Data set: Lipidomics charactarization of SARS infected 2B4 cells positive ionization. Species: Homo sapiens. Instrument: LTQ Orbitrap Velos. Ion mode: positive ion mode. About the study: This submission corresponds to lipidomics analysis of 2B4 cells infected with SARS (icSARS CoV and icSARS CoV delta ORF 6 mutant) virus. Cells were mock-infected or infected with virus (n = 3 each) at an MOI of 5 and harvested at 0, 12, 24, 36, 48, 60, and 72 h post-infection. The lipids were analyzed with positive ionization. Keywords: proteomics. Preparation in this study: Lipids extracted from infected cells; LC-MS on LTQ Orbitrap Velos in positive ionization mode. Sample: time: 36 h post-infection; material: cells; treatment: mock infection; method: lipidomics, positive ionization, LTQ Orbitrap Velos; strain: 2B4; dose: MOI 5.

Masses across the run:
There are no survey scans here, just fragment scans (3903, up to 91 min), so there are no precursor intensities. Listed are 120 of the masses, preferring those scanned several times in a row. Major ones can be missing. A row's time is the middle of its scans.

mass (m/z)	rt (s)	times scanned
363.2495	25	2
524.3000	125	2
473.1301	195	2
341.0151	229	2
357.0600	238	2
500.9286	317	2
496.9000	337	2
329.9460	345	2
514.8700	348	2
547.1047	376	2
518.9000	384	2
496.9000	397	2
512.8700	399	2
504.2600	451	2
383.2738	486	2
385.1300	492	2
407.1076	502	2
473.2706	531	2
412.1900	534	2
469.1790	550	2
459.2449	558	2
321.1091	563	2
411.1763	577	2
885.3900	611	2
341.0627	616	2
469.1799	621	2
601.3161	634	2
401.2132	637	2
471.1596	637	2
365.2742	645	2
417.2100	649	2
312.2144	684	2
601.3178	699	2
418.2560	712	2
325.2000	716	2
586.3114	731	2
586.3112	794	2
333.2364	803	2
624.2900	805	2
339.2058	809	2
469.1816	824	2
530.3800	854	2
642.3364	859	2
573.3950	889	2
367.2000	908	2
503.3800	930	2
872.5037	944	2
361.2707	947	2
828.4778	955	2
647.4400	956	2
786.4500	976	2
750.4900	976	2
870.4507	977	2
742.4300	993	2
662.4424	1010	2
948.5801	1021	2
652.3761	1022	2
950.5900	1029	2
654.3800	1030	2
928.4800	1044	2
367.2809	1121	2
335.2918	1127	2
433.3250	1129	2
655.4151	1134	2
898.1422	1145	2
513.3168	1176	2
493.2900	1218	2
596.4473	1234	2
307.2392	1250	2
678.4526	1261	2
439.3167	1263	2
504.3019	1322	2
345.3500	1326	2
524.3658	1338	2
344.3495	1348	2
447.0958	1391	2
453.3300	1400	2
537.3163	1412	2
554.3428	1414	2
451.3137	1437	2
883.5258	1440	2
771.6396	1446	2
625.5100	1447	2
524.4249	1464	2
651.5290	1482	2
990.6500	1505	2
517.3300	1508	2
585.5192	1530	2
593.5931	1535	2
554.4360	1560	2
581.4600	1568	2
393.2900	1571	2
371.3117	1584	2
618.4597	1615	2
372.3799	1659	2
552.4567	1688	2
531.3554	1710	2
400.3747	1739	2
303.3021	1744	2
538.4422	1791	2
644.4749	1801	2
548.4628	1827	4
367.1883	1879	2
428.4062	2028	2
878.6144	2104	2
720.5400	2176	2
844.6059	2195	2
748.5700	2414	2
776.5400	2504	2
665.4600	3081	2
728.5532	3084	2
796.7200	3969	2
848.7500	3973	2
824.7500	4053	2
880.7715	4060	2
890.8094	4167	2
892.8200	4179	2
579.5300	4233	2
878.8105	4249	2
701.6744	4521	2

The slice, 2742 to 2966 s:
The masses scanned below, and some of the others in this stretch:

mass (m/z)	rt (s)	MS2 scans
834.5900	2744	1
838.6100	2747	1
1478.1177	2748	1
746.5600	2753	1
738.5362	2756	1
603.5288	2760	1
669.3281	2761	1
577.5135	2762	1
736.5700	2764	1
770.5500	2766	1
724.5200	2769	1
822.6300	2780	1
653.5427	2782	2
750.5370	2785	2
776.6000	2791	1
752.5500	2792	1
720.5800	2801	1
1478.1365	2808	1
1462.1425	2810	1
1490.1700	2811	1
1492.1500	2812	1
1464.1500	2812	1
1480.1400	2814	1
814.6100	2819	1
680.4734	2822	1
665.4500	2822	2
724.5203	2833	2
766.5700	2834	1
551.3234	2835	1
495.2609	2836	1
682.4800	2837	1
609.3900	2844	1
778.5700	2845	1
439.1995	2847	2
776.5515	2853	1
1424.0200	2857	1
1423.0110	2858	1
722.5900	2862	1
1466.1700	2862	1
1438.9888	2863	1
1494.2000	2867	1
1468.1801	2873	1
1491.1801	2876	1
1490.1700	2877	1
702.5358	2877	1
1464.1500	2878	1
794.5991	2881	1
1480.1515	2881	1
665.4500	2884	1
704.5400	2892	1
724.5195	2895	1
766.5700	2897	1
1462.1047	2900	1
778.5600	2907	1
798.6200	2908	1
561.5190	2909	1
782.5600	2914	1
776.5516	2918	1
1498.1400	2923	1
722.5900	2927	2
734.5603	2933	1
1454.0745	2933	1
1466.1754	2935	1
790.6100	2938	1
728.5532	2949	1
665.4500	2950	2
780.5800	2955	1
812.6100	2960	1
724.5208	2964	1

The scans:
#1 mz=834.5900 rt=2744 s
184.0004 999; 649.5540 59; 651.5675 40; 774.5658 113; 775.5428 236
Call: Best ion formula, uncertain: C46H86NNaO8P+. This ion alone may not settle the call.

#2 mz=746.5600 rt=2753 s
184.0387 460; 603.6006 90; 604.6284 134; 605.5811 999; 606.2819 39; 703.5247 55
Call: Best ion formula, uncertain: C41H81NO8P+. A better scan would help confirm this. (p = 0.59).
Peak formulas, by exact mass:
  m/z 605.5811 C40H77O3+
  m/z 184.0387 C11H6NO2+

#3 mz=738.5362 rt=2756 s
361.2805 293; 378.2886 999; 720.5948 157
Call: Best ion formula, uncertain: C42H77NO7P+. (p = 0.87) Class: Glycerophospholipids. A better scan would help confirm this.

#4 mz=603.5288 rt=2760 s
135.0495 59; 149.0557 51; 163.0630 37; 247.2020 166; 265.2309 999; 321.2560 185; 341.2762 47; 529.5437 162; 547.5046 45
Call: Composition C39H71O4+; not identified further. A better scan would help confirm this.

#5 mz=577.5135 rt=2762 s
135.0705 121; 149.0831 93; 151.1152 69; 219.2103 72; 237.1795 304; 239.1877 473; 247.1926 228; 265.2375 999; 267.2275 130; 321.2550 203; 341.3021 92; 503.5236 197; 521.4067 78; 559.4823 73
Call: Composition C37H69O4+; not identified further. A better scan would help confirm this.

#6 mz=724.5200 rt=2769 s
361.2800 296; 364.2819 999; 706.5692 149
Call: Best ion formula, uncertain: C41H75NO7P+. A better scan would help confirm this. (p = 0.86).
Peak formulas, by exact mass:
  m/z 364.2819 C22H38NO3+

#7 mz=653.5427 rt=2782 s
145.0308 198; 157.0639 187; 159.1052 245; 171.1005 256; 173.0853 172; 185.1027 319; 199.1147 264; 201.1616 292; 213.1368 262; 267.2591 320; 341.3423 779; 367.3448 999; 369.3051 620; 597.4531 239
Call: Composition C43H73O4+; not identified further. A better scan would help confirm this. Much of the strong signal is not assigned to this ion.

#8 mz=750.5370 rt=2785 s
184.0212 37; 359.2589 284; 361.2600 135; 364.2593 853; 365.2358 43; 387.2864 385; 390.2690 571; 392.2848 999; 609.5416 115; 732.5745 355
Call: Composition C43H77NO7P+; not identified further. A better scan would help confirm this.

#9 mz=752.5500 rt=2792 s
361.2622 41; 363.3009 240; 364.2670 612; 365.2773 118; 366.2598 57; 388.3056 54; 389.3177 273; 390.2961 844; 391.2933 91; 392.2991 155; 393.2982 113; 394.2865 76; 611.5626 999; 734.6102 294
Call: Ranked ion formulas (unconfirmed): C41H80NNaO7P+, score 0.51. The first would be C41H80NO7P as [M+Na]+. If C41H80NNaO7P+: peaks explained: 393.2982 C24H41O4+, 389.3177 C29H41+. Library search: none.

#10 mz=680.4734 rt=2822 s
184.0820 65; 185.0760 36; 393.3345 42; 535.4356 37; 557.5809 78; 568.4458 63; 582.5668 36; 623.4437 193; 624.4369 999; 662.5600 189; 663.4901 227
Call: Best ion formula, uncertain: C42H67NO4P+. This ion alone may not settle the call.

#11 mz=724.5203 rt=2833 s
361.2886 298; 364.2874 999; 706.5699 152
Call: Composition C41H75NO7P+; not identified further. (p = 0.98) Class: Glycerophospholipids. A better scan would help confirm this.

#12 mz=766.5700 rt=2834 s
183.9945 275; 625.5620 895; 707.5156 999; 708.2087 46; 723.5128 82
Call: Best ion formula, uncertain: C44H81NO7P+. A better scan would help confirm this.

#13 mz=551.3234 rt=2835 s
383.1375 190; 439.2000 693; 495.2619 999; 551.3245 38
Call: Ion C34H48O4P+, likely [M+H]+ of C34H47O4P; structure open. (p = 0.75).
Ranked candidates for C34H47O4P [M+H]+:
  bis(2,4-ditert-butylphenyl) phenyl phosphate, CC(C)(C)c1ccc(OP(=O)(Oc2ccccc2)Oc2ccc(C(C)(C)C)cc2C(C)(C)C)c(C(C)(C)C)c1, p=0.16
  CC(C)(C)c1ccc(OP(=O)(Oc2ccc(C(C)(C)C)cc2)Oc2ccc(C(C)(C)C)cc2C(C)(C)C)cc1 (in silico), p=0.03
  other, p=0.81
Peak formulas, by exact mass:
  m/z 551.3245 C34H48O4P+ (precursor)
  m/z 495.2619 C30H40O4P+ loss of C4H8
  m/z 439.2000 C26H32O4P+
  m/z 383.1375 C22H24O4P+

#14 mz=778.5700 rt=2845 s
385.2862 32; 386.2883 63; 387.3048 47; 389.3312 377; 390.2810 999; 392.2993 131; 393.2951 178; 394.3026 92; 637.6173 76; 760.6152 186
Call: Best ion formula, uncertain: C45H81NO7P+. A better scan would help confirm this.

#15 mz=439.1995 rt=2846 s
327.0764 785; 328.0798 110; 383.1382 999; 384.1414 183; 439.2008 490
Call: Ion C26H32O4P+, likely [M+H]+ of C26H31O4P; structure open. (p = 0.78).
Peak formulas, by exact mass:
  m/z 439.2008 C26H32O4P+ (precursor)
  m/z 383.1382 C22H24O4P+ loss of C4H8
  m/z 327.0764 C18H16O4P+

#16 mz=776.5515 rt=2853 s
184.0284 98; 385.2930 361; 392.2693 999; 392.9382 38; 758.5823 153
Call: Best ion formula, uncertain: C45H79NO7P+. A better scan would help confirm this. (p = 0.76)

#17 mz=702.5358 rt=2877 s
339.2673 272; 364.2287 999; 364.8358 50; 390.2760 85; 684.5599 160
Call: Best ion formula, uncertain: C39H77NO7P+. (p = 0.80) Class: Glycerophospholipids. A better scan would help confirm this.

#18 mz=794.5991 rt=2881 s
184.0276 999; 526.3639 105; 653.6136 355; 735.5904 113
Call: Best ion formula, uncertain: C46H85NO7P+. (p = 0.79).
Peak formulas, by exact mass:
  m/z 184.0276 C8H9O3P+•

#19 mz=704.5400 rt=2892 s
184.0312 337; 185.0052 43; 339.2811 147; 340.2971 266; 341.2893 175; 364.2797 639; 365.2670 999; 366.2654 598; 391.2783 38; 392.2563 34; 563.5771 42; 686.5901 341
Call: Best ion formula, uncertain: C42H74NO7+. A better scan would help confirm this. (p = 0.74).
Peak formulas, by exact mass:
  m/z 365.2670 C22H37O4+
  m/z 340.2971 C24H38N+

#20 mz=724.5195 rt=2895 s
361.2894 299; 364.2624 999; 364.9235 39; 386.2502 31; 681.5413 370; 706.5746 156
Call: Composition C41H75NO7P+; not identified further. A better scan would help confirm this.

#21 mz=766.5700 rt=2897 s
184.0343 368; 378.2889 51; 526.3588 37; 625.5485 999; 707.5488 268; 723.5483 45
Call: Best ion formula, uncertain: C44H81NO7P+. A better scan would help confirm this. (p = 0.63).
Peak formulas, by exact mass:
  m/z 625.5485 C42H73O3+

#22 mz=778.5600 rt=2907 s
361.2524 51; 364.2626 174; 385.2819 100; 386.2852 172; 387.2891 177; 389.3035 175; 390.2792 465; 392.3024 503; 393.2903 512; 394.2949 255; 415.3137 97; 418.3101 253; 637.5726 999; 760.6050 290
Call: Best ion formula, uncertain: C45H79NO7P+. The selected precursor is its M+2 isotope peak.

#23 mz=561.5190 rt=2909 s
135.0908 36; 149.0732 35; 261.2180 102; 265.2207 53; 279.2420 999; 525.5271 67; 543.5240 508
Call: Best ion formula, uncertain: C37H69O3+. A better scan would help confirm this. Much of the strong signal is not assigned to this ion.

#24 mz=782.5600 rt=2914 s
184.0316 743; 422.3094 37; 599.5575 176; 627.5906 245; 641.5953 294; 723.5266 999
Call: Best ion formula, uncertain: C42H82NNaO8P+. (p = 0.51).
Peak formulas, by exact mass:
  m/z 641.5953 C40H82O3P+
  m/z 599.5575 C37H75O5+

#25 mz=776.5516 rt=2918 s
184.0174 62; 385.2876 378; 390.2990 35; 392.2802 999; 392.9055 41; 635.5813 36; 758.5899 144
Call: Best ion formula, uncertain: C45H79NO7P+. A better scan would help confirm this. (p = 0.88)

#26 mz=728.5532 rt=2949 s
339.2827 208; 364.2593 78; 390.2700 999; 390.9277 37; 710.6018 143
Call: Best ion formula, uncertain: C41H79NO7P+. A better scan would help confirm this.

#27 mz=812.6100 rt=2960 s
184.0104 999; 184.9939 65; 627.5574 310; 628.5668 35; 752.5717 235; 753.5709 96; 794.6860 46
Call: Best ion formula, uncertain: C46H87NO8P+.

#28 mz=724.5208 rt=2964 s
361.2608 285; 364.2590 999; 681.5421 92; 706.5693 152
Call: Composition C41H75NO7P+; not identified further. A better scan would help confirm this. (p = 0.98).
Peak formulas, by exact mass:
  m/z 364.2590 C18H39NO4P+

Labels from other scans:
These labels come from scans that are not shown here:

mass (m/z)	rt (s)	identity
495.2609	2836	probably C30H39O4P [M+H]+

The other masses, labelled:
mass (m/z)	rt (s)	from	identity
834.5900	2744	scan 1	tentatively C46H86NNaO8P+
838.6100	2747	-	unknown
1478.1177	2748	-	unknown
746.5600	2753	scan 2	tentatively C41H81NO8P+
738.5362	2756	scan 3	tentatively C42H77NO7P+
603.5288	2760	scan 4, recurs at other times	probably C39H71O4+ (perhaps background, or a peak's tail)
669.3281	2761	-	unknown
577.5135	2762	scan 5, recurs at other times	probably C37H69O4+ (perhaps background, or a peak's tail)
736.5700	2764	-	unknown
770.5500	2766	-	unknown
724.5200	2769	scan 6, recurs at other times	tentatively C41H75NO7P+ (perhaps background, or a peak's tail)
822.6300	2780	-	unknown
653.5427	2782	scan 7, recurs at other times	probably C43H73O4+ (the spectrum may be mixed) (perhaps background, or a peak's tail)
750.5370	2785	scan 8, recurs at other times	probably C43H77NO7P+ (perhaps background, or a peak's tail)
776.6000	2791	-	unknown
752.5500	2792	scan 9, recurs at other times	unknown (perhaps background, or a peak's tail)
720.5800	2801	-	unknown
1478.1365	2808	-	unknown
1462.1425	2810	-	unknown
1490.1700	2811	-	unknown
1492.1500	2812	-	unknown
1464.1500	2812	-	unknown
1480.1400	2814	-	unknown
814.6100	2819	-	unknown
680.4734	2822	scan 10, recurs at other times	tentatively C42H67NO4P+ (perhaps background, or a peak's tail)
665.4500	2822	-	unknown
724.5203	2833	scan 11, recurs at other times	probably C41H75NO7P+ (perhaps background, or a peak's tail)
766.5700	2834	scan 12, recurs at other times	tentatively C44H81NO7P+ (perhaps background, or a peak's tail)
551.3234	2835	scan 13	probably C34H47O4P [M+H]+
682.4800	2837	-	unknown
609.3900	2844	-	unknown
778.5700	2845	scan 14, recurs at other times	tentatively C45H81NO7P+ (perhaps background, or a peak's tail)
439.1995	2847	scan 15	probably C26H31O4P [M+H]+
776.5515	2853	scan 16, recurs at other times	tentatively C45H79NO7P+ (perhaps background, or a peak's tail)
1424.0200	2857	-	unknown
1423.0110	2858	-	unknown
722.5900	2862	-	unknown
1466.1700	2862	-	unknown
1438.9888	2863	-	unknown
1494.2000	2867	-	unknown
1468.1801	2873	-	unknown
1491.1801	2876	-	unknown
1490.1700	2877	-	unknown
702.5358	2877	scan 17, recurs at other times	tentatively C39H77NO7P+ (perhaps background, or a peak's tail)
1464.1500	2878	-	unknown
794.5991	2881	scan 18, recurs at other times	tentatively C46H85NO7P+ (perhaps background, or a peak's tail)
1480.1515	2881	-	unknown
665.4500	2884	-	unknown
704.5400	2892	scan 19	tentatively C42H74NO7+
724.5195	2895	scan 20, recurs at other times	probably C41H75NO7P+ (perhaps background, or a peak's tail)
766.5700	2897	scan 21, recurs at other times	tentatively C44H81NO7P+ (perhaps background, or a peak's tail)
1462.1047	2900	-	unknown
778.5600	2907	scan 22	perhaps an isotope peak of C45H79NO7P+
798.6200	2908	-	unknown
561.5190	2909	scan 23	tentatively C37H69O3+ (the spectrum may be mixed)
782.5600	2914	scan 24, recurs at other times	tentatively C42H82NNaO8P+ (perhaps background, or a peak's tail)
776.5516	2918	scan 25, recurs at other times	tentatively C45H79NO7P+ (perhaps background, or a peak's tail)
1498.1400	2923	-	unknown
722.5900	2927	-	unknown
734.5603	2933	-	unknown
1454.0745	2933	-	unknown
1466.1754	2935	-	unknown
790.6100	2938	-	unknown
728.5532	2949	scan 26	tentatively C41H79NO7P+
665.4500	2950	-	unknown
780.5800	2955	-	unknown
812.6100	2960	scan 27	tentatively C46H87NO8P+
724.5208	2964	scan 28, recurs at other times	probably C41H75NO7P+ (perhaps background, or a peak's tail)